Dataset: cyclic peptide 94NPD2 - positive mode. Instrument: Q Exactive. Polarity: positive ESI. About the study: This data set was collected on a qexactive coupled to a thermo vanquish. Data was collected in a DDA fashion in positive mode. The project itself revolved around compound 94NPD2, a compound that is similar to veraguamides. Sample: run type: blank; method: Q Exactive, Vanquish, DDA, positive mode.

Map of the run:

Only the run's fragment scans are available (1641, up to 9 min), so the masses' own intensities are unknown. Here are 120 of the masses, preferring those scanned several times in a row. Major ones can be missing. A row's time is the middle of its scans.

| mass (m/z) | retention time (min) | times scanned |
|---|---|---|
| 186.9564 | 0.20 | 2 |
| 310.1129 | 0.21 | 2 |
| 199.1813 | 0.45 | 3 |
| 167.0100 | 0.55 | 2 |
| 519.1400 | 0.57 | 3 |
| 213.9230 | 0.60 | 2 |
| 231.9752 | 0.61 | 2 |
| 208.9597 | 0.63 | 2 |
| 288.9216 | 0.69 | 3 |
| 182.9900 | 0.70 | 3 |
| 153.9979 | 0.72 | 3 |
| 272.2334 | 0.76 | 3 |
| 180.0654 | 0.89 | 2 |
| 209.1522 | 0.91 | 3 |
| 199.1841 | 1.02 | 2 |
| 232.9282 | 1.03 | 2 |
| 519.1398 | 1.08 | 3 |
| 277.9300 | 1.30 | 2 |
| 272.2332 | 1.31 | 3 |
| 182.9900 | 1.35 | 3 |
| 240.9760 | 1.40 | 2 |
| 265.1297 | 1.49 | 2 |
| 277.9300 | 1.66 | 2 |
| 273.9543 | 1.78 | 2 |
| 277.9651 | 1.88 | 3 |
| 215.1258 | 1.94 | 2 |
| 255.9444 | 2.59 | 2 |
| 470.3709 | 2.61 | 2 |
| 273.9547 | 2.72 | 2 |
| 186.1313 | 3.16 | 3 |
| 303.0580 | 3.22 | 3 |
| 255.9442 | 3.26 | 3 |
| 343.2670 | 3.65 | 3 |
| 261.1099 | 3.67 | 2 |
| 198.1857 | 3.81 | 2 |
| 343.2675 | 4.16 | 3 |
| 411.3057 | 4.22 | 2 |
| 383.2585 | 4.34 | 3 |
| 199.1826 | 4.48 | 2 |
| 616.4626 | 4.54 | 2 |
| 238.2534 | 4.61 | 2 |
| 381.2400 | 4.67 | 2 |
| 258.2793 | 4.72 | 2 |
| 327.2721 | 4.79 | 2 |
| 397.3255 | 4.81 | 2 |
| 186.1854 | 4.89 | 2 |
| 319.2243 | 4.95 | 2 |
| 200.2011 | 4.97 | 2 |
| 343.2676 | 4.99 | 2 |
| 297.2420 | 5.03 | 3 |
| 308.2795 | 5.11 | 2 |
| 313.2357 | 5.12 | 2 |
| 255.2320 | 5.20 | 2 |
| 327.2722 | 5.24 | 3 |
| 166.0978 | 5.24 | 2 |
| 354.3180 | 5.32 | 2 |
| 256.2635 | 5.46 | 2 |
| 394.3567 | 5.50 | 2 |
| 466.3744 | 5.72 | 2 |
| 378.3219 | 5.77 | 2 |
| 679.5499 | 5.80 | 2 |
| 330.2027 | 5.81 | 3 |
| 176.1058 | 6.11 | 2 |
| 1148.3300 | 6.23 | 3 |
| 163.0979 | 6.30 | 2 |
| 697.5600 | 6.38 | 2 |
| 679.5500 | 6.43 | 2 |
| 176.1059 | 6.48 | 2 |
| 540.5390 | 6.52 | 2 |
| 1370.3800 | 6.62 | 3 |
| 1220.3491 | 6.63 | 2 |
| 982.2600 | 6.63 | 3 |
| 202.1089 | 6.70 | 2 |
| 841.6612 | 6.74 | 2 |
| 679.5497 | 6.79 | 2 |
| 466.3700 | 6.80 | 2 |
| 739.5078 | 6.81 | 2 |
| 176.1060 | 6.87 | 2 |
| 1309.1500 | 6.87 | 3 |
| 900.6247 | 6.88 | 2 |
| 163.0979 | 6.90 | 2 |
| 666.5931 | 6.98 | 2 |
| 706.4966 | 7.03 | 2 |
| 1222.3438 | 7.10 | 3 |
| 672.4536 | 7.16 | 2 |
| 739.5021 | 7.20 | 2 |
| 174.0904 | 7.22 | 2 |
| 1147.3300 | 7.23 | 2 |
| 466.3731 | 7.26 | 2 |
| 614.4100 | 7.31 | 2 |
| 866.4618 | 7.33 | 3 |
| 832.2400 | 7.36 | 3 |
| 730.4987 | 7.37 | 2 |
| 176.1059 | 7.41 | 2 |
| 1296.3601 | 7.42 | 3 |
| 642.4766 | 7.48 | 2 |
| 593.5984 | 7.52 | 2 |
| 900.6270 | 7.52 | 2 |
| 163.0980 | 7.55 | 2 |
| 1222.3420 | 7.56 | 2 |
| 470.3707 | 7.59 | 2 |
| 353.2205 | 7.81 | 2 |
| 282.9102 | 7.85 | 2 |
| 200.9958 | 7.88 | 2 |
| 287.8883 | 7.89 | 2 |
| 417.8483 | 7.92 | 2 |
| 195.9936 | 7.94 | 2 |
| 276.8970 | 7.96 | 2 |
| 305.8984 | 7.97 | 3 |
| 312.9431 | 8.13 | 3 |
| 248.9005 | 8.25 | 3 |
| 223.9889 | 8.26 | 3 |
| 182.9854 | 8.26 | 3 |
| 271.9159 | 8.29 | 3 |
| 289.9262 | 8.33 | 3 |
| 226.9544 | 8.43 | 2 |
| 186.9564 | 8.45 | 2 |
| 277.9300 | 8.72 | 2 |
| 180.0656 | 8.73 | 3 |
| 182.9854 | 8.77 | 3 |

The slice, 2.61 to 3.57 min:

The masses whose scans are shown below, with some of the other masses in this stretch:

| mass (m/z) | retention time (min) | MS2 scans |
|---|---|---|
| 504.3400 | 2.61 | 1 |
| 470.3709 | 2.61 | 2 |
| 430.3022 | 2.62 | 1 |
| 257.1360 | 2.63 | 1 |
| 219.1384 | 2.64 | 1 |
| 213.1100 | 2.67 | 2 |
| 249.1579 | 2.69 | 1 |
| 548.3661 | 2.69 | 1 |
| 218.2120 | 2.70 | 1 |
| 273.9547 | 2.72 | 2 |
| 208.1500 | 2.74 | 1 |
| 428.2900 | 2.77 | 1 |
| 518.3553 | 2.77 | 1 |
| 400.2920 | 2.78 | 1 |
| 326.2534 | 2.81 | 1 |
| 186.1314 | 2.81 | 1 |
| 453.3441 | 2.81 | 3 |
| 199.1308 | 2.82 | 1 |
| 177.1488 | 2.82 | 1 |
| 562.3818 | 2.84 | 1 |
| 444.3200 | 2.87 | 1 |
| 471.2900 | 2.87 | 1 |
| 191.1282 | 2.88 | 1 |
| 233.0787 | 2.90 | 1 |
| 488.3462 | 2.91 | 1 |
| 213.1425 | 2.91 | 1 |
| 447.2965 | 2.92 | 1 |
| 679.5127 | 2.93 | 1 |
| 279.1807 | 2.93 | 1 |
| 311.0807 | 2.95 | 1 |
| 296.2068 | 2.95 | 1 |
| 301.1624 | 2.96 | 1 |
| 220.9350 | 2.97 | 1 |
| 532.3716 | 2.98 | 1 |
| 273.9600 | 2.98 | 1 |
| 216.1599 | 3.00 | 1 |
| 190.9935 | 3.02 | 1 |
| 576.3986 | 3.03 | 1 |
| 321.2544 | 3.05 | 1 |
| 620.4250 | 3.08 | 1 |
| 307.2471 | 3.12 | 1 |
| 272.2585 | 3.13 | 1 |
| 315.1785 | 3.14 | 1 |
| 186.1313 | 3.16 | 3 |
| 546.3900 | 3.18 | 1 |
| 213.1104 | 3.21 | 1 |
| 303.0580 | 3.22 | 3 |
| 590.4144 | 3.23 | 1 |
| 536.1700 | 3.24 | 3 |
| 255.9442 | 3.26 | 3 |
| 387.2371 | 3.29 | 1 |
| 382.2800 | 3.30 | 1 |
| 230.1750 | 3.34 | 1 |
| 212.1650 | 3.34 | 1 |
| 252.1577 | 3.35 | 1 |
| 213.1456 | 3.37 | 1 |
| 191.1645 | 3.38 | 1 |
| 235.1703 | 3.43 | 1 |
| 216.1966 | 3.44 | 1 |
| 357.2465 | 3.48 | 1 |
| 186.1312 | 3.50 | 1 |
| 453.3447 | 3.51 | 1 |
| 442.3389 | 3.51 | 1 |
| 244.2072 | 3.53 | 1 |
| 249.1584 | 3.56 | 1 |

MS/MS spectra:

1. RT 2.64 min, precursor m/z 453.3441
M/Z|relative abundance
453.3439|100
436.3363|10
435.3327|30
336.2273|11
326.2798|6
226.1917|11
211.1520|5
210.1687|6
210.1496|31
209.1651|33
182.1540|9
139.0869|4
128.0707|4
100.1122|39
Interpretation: Ion formula C24H45N4O4+; adduct and structure open. Class: Lactams.
Peak assignments:
  100.1122: C6H14N+
  128.0707: C6H10NO2+
  139.0869: C7H11N2O+
  182.1540: C11H20NO+
  209.1651: C12H21N2O+
  210.1496: C12H20NO2+
  226.1917: C12H24N3O+
  326.2798: C18H36N3O2+
  336.2273: C18H30N3O3+
  435.3327: C24H43N4O3+
  453.3439: C24H45N4O4+ precursor

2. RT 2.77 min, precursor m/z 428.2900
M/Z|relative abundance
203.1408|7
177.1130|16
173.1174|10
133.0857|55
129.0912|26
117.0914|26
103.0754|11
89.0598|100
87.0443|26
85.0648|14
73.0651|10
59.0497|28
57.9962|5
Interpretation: [M+NH4]+ of C19H38O9; best candidate, uncertain: C=CCOCCOCCOCCOCCOCCOCCOCCOCCO. Class: Organooxygen compounds.
Possible structures for C19H38O9 [M+NH4]+ (probability):
  60% C=CCOCCOCCOCCOCCOCCOCCOCCOCCO
  5% C=C(C)OCCOCCOCCOCCOCCOCCOCCOCCO
  35% something else
Peak assignments:
  59.0497: C3H7O+
  73.0651: C4H9O+
  85.0648: C5H9O+
  87.0443: C4H7O2+
  89.0598: C4H9O2+
  103.0754: C5H11O2+
  117.0914: C6H13O2+
  129.0912: C7H13O2+
  133.0857: C6H13O3+
  173.1174: C9H17O3+
  177.1130: C8H17O4+

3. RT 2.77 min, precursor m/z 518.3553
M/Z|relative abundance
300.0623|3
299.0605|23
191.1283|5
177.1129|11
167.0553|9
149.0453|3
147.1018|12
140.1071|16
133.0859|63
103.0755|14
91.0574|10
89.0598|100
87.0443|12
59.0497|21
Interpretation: Ion C23H52NO11+, likely [M+NH4]+ of C23H48O11; structure open. Class: Organooxygen compounds.
Peak assignments:
  59.0497: C3H7O+
  87.0443: C4H7O2+
  89.0598: C4H9O2+
  103.0755: C5H11O2+
  133.0859: C6H13O3+
  147.1018: C7H15O3+
  167.0553: C5H11O6+
  177.1129: C8H17O4+
  191.1283: C9H19O4+

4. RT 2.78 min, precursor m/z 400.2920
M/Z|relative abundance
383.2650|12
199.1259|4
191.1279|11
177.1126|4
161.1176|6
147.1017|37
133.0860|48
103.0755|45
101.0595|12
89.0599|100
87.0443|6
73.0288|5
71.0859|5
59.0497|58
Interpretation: Ion C18H42NO8+, likely [M+NH4]+ of C18H38O8; structure open. Class: Organooxygen compounds.
Peak assignments:
  59.0497: C3H7O+
  71.0859: C5H11+
  73.0288: C3H5O2+
  87.0443: C4H7O2+
  89.0599: C4H9O2+
  101.0595: C5H9O2+
  103.0755: C5H11O2+
  133.0860: C6H13O3+
  147.1017: C7H15O3+
  161.1176: C8H17O3+
  191.1279: C9H19O4+
  383.2650: C18H39O8+

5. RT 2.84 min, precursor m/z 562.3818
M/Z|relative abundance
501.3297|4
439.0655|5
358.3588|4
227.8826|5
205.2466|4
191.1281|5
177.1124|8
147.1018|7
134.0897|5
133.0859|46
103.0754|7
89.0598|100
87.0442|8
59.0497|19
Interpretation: Ion C25H56NO12+, likely [M+NH4]+ of C25H52O12; structure open. Class: Organooxygen compounds.
Possible structures for C25H52O12 [M+NH4]+ (probability):
  6% CC(C)OCCOCCOCCOCCOCCOCCOCCOCCOCCOCCOCCO
  5% CCOCCOCCOCCOCCOCCOCCOCCOCCOCCOCCOCCOC
  4% CC(COCCOCCOCCOCCOCCO)OCC(C)OCC(C)OCCOCCOCCO (in silico)
  85% something else
Peak assignments:
  59.0497: C3H7O+
  87.0442: C4H7O2+
  89.0598: C4H9O2+
  103.0754: C5H11O2+
  133.0859: C6H13O3+
  147.1018: C7H15O3+
  177.1124: C8H17O4+
  191.1281: C9H19O4+
  501.3297: C23H49O11+

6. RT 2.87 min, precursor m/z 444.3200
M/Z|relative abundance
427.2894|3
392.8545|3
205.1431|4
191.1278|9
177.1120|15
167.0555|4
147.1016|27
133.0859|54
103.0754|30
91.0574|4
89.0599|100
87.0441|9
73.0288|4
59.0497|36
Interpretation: Ion C20H46NO9+, likely [M+NH4]+ of C20H42O9; structure open. Class: Organooxygen compounds.
Possible structures for C20H42O9 [M+NH4]+ (probability):
  12% CC(O)COC(C)COC(C)COC(C)COCCOCCOCCOCCO (in silico)
  9% CC(CO)OCC(C)OCC(C)OCC(C)OCCOCCOCCOCCO (in silico)
  79% something else
Peak assignments:
  59.0497: C3H7O+
  73.0288: C3H5O2+
  87.0441: C4H7O2+
  89.0599: C4H9O2+
  103.0754: C5H11O2+
  133.0859: C6H13O3+
  147.1016: C7H15O3+
  177.1120: C8H17O4+
  191.1278: C9H19O4+

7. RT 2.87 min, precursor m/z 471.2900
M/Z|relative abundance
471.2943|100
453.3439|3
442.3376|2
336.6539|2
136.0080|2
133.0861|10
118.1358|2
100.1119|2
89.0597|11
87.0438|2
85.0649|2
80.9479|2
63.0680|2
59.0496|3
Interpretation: Fragments with one fitting formula: 118.1358 C5H16N3+, 100.1119 C6H14N+, 89.0597 C4H9O2+, 87.0438 C4H7O2+, 59.0496 C3H7O+. Commonly read as 89.0597 (polyethylene glycol unit), though other structures fit.

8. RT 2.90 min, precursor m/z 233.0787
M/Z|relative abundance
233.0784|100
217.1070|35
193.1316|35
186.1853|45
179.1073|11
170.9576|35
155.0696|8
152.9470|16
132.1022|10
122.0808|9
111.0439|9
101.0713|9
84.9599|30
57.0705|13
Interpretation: Fragments with one fitting formula: 122.0808 C4H12NO3+, 101.0713 C4H9N2O+, 57.0705 C4H9+.

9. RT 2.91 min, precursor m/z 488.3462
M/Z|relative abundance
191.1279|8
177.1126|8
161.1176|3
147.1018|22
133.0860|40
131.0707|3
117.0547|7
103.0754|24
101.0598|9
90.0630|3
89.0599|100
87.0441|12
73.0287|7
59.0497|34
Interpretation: Ion C22H50NO10+, likely [M+NH4]+ of C22H46O10; structure open. Class: Organooxygen compounds.
Possible structures for C22H46O10 [M+NH4]+ (probability):
  28% CCCOCCOCCOCCOCCOCCOCCOCCOCCOCCOC
  11% COCCOCCOCCOCCOCCOCCOCCOCCOCCOC(C)C
  61% something else
Peak assignments:
  59.0497: C3H7O+
  73.0287: C3H5O2+
  87.0441: C4H7O2+
  89.0599: C4H9O2+
  101.0598: C5H9O2+
  103.0754: C5H11O2+
  117.0547: C5H9O3+
  133.0860: C6H13O3+
  147.1018: C7H15O3+
  177.1126: C8H17O4+
  191.1279: C9H19O4+

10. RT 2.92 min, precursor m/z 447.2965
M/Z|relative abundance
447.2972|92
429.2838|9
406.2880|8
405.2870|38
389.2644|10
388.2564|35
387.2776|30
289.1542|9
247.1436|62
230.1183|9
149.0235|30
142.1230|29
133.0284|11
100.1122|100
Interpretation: Ion C24H39N4O4+, likely [M+H]+ of C24H38N4O4; structure open. Class: Benzene and substituted derivatives.
Peak assignments:
  100.1122: C6H14N+
  133.0284: C8H5O2+
  142.1230: C8H16NO+
  149.0235: C8H5O3+
  230.1183: C14H16NO2+
  247.1436: C14H19N2O2+
  289.1542: C16H21N2O3+
  387.2776: C22H35N4O2+
  388.2564: C22H34N3O3+
  405.2870: C22H37N4O3+
  429.2838: C24H37N4O3+
  447.2972: C24H39N4O4+ precursor

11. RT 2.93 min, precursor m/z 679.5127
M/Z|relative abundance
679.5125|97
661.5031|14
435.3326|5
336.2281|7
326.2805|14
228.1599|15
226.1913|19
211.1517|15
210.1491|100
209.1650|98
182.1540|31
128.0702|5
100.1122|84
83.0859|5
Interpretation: Tentatively O=C1CCCCC(=O)NCCCCCCNC(=O)CCCCC(=O)NCCCCCCNC(=O)CCCCC(=O)NCCCCCCN1 or a related isomer (C36H66N6O6, [M+H]+). Class: Lactams.
Possible structures for C36H66N6O6 [M+H]+ (probability):
  35% O=C1CCCCC(=O)NCCCCCCNC(=O)CCCCC(=O)NCCCCCCNC(=O)CCCCC(=O)NCCCCCCN1
  65% something else
Peak assignments:
  83.0859: C6H11+
  100.1122: C6H14N+
  128.0702: C6H10NO2+
  182.1540: C11H20NO+
  209.1650: C12H21N2O+
  210.1491: C12H20NO2+
  226.1913: C12H24N3O+
  228.1599: C12H22NO3+
  326.2805: C18H36N3O2+
  661.5031: C36H65N6O5+
  679.5125: C36H67N6O6+ precursor

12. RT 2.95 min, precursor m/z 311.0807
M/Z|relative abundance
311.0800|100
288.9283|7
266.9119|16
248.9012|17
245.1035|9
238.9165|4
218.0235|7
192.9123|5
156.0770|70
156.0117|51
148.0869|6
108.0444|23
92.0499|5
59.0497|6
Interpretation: C12H14N4O4S, [M+H]+: Sulfadimethoxine or an isomer (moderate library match). COc1cc(NS(=O)(=O)c2ccc(N)cc2)nc(OC)n1 Could also be Sulfadoxine (COc1ncnc(NS(=O)(=O)c2ccc(N)cc2)c1OC). Class: Benzene and substituted derivatives.
Peak assignments:
  92.0499: C6H6N+
  108.0444: C6H6NO+
  156.0117: C6H6NO2S+
  156.0770: C6H10N3O2+
  218.0235: C6H8N3O4S+
  245.1035: C12H13N4O2+
  311.0800: C12H15N4O4S+ precursor

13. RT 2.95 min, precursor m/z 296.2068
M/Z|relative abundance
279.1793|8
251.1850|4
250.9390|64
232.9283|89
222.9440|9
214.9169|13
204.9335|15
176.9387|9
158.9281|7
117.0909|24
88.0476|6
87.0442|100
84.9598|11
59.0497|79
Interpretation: Ion C13H30NO6+, likely [M+NH4]+ of C13H26O6; structure open.
Possible structures for C13H26O6 [M+NH4]+ (probability):
  9% CC(COC(C)COC(C)COC(C)CO)OC=O (in silico)
  6% CC(O)COC(C)COC(C)COC(C)COC=O (in silico)
  85% something else
Peak assignments:
  59.0497: C3H7O+
  87.0442: C4H7O2+
  117.0909: C6H13O2+
  279.1793: C13H27O6+

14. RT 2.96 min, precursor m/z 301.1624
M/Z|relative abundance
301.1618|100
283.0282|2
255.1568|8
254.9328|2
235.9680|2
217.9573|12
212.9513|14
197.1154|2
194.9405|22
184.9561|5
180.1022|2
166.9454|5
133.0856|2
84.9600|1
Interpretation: Comes out with scan 13, and the two masses fit one molecule, C13H26O6, as [M+NH4]+ there and [M+Na]+ here. The ion is then C13H26NaO6+.

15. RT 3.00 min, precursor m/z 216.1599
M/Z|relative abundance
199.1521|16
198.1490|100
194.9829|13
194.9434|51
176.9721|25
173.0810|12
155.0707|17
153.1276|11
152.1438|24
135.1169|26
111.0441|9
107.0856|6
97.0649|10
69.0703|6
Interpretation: Ion C11H22NO3+, likely [M+H]+ of C11H21NO3; structure open.
Peak assignments:
  69.0703: C5H9+
  97.0649: C6H9O+
  107.0856: C8H11+
  111.0441: C6H7O2+
  135.1169: C10H15+
  152.1438: C10H18N+
  153.1276: C10H17O+
  198.1490: C11H20NO2+

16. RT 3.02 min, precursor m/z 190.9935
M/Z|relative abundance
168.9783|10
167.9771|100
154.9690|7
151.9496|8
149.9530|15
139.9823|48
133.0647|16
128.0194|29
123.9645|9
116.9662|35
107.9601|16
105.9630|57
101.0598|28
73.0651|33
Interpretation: Likely inorganic or metal-containing ion.

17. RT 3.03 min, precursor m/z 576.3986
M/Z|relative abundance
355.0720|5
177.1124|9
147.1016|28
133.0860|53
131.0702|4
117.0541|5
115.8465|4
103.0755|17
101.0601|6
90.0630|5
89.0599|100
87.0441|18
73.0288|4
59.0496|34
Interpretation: Ion C26H58NO12+, likely [M+NH4]+ of C26H54O12; structure open. Class: Organooxygen compounds.
Possible structures for C26H54O12 [M+NH4]+ (probability):
  21% COCCOCCOCCOCCOCCOCCOCCOCCOCCOCCOCCOC(C)C
  9% CCCOCCOCCOCCOCCOCCOCCOCCOCCOCCOCCOCCOC
  4% CCCOCCOCCOCCOCC(COCCOCCOCCOC)OCCOCCOCCOC
  66% something else
Peak assignments:
  59.0496: C3H7O+
  73.0288: C3H5O2+
  87.0441: C4H7O2+
  89.0599: C4H9O2+
  101.0601: C5H9O2+
  103.0755: C5H11O2+
  117.0541: C5H9O3+
  131.0702: C6H11O3+
  133.0860: C6H13O3+
  147.1016: C7H15O3+
  177.1124: C8H17O4+

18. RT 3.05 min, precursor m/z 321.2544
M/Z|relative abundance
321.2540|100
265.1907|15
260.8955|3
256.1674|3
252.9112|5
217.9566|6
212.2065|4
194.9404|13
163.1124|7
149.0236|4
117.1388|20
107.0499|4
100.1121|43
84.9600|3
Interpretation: Tentatively Camylofin, CCN(CC)CCNC(C(=O)OCCC(C)C)c1ccccc1 or a related isomer (C19H32N2O2, [M+H]+).
Possible structures for C19H32N2O2 [M+H]+ (probability):
  43% Camylofin, CCN(CC)CCNC(C(=O)OCCC(C)C)c1ccccc1
  57% something else
Peak assignments:
  100.1121: C6H14N+
  107.0499: C7H7O+
  117.1388: C6H17N2+
  163.1124: C11H15O+
  265.1907: C15H25N2O2+
  321.2540: C19H33N2O2+ precursor

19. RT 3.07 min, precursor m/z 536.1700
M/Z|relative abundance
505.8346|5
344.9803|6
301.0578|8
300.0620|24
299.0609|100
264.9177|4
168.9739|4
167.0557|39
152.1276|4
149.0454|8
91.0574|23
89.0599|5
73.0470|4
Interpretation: Likely siloxane background ion.

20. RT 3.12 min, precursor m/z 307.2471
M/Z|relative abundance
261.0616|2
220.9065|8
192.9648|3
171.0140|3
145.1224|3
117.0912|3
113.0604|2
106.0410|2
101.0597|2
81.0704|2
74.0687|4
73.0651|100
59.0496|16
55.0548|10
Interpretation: Ion formula C16H35O5+; adduct and structure open.
Possible structures for C16H34O5 [M+H]+ (probability):
  12% 4-[4-[4-(4-hydroxybutoxy)butoxy]butoxy]butan-1-ol, OCCCCOCCCCOCCCCOCCCCO
  88% something else
Peak assignments:
  55.0548: C4H7+
  59.0496: C3H7O+
  73.0651: C4H9O+

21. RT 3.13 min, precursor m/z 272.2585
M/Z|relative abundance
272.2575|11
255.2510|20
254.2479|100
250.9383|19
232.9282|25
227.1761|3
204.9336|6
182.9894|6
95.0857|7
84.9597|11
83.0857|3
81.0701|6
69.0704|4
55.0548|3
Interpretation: Ion C16H34NO2+, likely [M+H]+ of C16H33NO2; structure open.
Peak assignments:
  81.0701: C6H9+
  95.0857: C7H11+
  254.2479: C16H32NO+
  272.2575: C16H34NO2+ precursor

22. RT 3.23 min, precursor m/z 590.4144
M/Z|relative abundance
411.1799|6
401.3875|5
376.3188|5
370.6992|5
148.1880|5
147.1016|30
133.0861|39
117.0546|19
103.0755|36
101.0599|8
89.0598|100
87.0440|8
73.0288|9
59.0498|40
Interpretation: Ion C27H60NO12+, likely [M+NH4]+ of C27H56O12; structure open. Class: Organooxygen compounds.
Peak assignments:
  59.0498: C3H7O+
  73.0288: C3H5O2+
  87.0440: C4H7O2+
  89.0598: C4H9O2+
  101.0599: C5H9O2+
  103.0755: C5H11O2+
  117.0546: C5H9O3+
  133.0861: C6H13O3+
  147.1016: C7H15O3+

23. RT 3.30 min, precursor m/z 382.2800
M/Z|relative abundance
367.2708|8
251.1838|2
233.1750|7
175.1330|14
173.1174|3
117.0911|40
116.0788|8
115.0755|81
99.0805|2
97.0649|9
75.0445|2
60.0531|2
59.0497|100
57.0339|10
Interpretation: Ion C18H40NO7+, likely [M+NH4]+ of C18H36O7; structure open. Class: Organooxygen compounds.
Peak assignments:
  57.0339: C3H5O+
  59.0497: C3H7O+
  97.0649: C6H9O+
  115.0755: C6H11O2+
  117.0911: C6H13O2+
  175.1330: C9H19O3+
  233.1750: C12H25O4+

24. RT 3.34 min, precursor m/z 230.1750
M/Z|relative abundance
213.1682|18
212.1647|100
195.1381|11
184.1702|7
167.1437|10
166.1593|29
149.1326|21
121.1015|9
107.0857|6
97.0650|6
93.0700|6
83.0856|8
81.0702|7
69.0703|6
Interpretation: Ion C12H24NO3+, likely [M+H]+ of C12H23NO3; structure open. Class: Fatty Acyls.
Possible structures for C12H23NO3 [M+H]+ (probability):
  21% 12-amino-12-oxododecanoic acid, NC(=O)CCCCCCCCCCC(=O)O (in silico)
  79% something else
Peak assignments:
  69.0703: C5H9+
  81.0702: C6H9+
  83.0856: C6H11+
  93.0700: C7H9+
  97.0650: C6H9O+
  107.0857: C8H11+
  121.1015: C9H13+
  149.1326: C11H17+
  166.1593: C11H20N+
  167.1437: C11H19O+
  184.1702: C11H22NO+
  195.1381: C12H19O2+
  212.1647: C12H22NO2+

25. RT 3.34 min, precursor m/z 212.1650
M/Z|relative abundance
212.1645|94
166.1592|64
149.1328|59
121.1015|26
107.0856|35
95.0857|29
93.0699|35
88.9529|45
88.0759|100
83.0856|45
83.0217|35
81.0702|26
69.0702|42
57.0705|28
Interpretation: Elutes with scan 24, and together they fit one molecule, C12H23NO3, as [M+H]+ there and [M+H-H2O]+ here. That would make the ion C12H22NO2+.
Peak assignments:
  57.0705: C4H9+
  69.0702: C5H9+
  81.0702: C6H9+
  83.0856: C6H11+
  88.0759: C4H10NO+
  93.0699: C7H9+
  95.0857: C7H11+
  107.0856: C8H11+
  121.1015: C9H13+
  149.1328: C11H17+
  166.1592: C11H20N+
  212.1645: C12H22NO2+ precursor

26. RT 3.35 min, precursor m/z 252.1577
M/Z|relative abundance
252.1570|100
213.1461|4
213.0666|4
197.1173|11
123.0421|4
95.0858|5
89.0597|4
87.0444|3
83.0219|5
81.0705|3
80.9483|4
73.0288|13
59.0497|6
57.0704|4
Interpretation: Elutes with scan 24, and the two masses fit one molecule, C12H23NO3, as [M+H]+ there and [M+Na]+ here. The ion is then C12H23NNaO3+.
Peak assignments:
  57.0704: C4H9+
  59.0497: C3H7O+
  73.0288: C3H5O2+
  81.0705: C6H9+
  87.0444: C4H7O2+
  95.0858: C7H11+
  123.0421: C5H8NaO2+
  213.1461: C10H22NaO3+
  252.1570: C12H23NNaO3+ precursor

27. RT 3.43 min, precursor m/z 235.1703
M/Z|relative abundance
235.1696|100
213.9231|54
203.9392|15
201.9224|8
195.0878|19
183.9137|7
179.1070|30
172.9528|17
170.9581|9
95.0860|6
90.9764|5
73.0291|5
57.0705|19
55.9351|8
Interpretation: Mass differences fit C4H8 to 179.1070. Fragments with one fitting formula: 73.0291 C3H5O2+, 57.0705 C4H9+.

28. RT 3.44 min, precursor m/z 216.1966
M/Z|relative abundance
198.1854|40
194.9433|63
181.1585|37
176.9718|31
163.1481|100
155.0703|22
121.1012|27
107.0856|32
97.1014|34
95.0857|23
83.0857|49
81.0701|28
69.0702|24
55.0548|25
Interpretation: Ion formula C12H26NO2+; adduct and structure open.
Peak assignments:
  55.0548: C4H7+
  69.0702: C5H9+
  81.0701: C6H9+
  83.0857: C6H11+
  95.0857: C7H11+
  97.1014: C7H13+
  107.0856: C8H11+
  121.1012: C9H13+
  163.1481: C12H19+
  181.1585: C12H21O+
  198.1854: C12H24NO+

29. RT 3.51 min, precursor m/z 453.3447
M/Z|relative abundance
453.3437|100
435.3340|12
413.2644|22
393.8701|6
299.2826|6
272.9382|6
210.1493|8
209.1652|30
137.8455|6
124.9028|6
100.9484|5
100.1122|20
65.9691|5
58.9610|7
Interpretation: Ion formula C24H45N4O4+; adduct and structure open. Class: Lactams. A better scan would help confirm this.
Peak assignments:
  100.1122: C6H14N+
  209.1652: C12H21N2O+
  210.1493: C12H20NO2+
  299.2826: C16H35N4O+
  435.3340: C24H43N4O3+
  453.3437: C24H45N4O4+ precursor

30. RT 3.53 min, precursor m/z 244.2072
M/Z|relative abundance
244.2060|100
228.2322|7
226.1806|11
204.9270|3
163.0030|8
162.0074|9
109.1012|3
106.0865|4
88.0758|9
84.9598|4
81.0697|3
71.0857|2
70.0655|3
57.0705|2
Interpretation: Fragments with one fitting formula: 71.0857 C5H11+, 70.0655 C4H8N+, 57.0705 C4H9+. Commonly read as 70.0655 (proline immonium), though other structures fit.

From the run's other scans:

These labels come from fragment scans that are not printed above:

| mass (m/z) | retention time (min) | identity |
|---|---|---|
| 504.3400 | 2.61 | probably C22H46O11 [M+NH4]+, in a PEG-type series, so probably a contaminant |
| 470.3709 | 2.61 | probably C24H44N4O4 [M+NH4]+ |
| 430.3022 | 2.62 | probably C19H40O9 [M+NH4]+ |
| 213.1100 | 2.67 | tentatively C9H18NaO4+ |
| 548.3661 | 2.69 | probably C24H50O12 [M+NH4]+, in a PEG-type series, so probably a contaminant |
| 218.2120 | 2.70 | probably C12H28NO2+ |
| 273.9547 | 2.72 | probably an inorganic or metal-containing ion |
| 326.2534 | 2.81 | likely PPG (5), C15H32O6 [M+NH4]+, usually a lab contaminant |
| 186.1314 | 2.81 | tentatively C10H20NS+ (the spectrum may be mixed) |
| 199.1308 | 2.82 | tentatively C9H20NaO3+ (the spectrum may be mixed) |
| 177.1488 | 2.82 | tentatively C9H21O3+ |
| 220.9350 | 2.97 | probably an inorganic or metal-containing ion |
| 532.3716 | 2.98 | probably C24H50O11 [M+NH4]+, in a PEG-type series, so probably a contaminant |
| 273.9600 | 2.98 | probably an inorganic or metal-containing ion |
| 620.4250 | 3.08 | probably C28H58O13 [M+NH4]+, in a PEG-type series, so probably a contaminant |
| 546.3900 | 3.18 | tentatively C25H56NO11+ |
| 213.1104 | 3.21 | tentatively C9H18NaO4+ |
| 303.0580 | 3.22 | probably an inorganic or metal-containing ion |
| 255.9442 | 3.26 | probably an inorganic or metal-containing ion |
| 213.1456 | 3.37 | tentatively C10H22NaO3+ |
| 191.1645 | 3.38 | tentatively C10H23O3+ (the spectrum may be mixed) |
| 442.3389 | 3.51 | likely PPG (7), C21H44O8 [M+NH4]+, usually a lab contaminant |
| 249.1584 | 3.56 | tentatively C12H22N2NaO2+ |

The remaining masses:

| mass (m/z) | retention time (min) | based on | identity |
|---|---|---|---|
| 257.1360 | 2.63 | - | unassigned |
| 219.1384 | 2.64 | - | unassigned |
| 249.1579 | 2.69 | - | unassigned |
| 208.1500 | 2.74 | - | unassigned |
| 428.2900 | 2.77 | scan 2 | tentatively C=CCOCCOCCOCCOCCOCCOCCOCCOCCO, C19H38O9 [M+NH4]+, usually a lab contaminant |
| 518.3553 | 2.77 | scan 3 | probably C23H48O11 [M+NH4]+ |
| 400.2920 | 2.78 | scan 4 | probably C18H38O8 [M+NH4]+, in a PEG-type series, so probably a contaminant |
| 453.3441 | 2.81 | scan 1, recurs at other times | C24H45N4O4+ (perhaps background, or a peak's tail) |
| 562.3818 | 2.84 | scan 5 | probably C25H52O12 [M+NH4]+ |
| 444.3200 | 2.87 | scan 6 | probably C20H42O9 [M+NH4]+, in a PEG-type series, so probably a contaminant |
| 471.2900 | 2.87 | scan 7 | unassigned |
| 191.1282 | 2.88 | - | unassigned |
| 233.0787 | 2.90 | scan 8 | unassigned |
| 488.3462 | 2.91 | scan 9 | probably C22H46O10 [M+NH4]+, in a PEG-type series, so probably a contaminant |
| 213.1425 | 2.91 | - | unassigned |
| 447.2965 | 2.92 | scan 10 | probably C24H38N4O4 [M+H]+ |
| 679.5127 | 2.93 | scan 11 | tentatively O=C1CCCCC(=O)NCCCCCCNC(=O)CCCCC(=O)NCCCCCCNC(=O)CCCCC(=O)NCCCCCCN1 or an isomer, C36H66N6O6 [M+H]+, usually a lab contaminant |
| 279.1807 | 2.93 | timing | probably [M+H]+ of the molecule that gives 296.2068 (C13H26O6) |
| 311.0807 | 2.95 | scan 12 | tentatively Sulfadimethoxine or an isomer, C12H14N4O4S [M+H]+, often an added standard |
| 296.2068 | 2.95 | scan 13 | probably C13H26O6 [M+NH4]+ |
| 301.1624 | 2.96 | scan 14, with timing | probably [M+Na]+ of the molecule that gives 296.2068 (C13H26O6) |
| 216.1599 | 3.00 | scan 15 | probably C11H21NO3 [M+H]+ |
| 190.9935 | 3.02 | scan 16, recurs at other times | probably an inorganic or metal-containing ion (perhaps background, or a peak's tail) |
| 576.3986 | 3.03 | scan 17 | probably C26H54O12 [M+NH4]+, in a PEG-type series, so probably a contaminant |
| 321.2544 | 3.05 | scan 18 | tentatively Camylofin or an isomer, C19H32N2O2 [M+H]+ |
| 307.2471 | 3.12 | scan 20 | C16H35O5+ |
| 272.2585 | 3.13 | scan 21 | probably C16H33NO2 [M+H]+ |
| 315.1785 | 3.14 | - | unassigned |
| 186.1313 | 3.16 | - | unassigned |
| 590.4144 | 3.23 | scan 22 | probably C27H56O12 [M+NH4]+ |
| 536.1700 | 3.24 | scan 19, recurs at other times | probably a siloxane background ion (perhaps background, or a peak's tail) |
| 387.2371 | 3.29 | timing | probably [M+Na]+ of the molecule that gives 382.2800 (C18H36O7) |
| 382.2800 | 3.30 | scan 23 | probably C18H36O7 [M+NH4]+ |
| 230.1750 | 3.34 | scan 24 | probably C12H23NO3 [M+H]+ |
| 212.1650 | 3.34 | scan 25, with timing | probably [M+H-H2O]+ of the molecule that gives 230.1750 (C12H23NO3) |
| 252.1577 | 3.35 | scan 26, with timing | probably [M+Na]+ of the molecule that gives 230.1750 (C12H23NO3) |
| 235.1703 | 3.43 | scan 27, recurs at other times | unassigned (perhaps background, or a peak's tail) |
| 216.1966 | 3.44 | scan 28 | C12H26NO2+ |
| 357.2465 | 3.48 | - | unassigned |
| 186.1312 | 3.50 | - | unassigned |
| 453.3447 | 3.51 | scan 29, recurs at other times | probably C24H45N4O4+ (perhaps background, or a peak's tail) |
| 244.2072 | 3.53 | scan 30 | unassigned |

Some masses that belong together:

- At 2.95 min, 3 masses probably come from one molecule, C13H26O6: 296.2068 [M+NH4]+, 279.1807 [M+H]+ and 301.1624 [M+Na]+.
- At 3.30 min, 2 masses probably come from one molecule, C18H36O7: 382.2800 [M+NH4]+ and 387.2371 [M+Na]+.
- At 3.34 min, 3 masses probably come from one molecule, C12H23NO3: 230.1750 [M+H]+, 252.1577 [M+Na]+ and 212.1650 [M+H-H2O]+.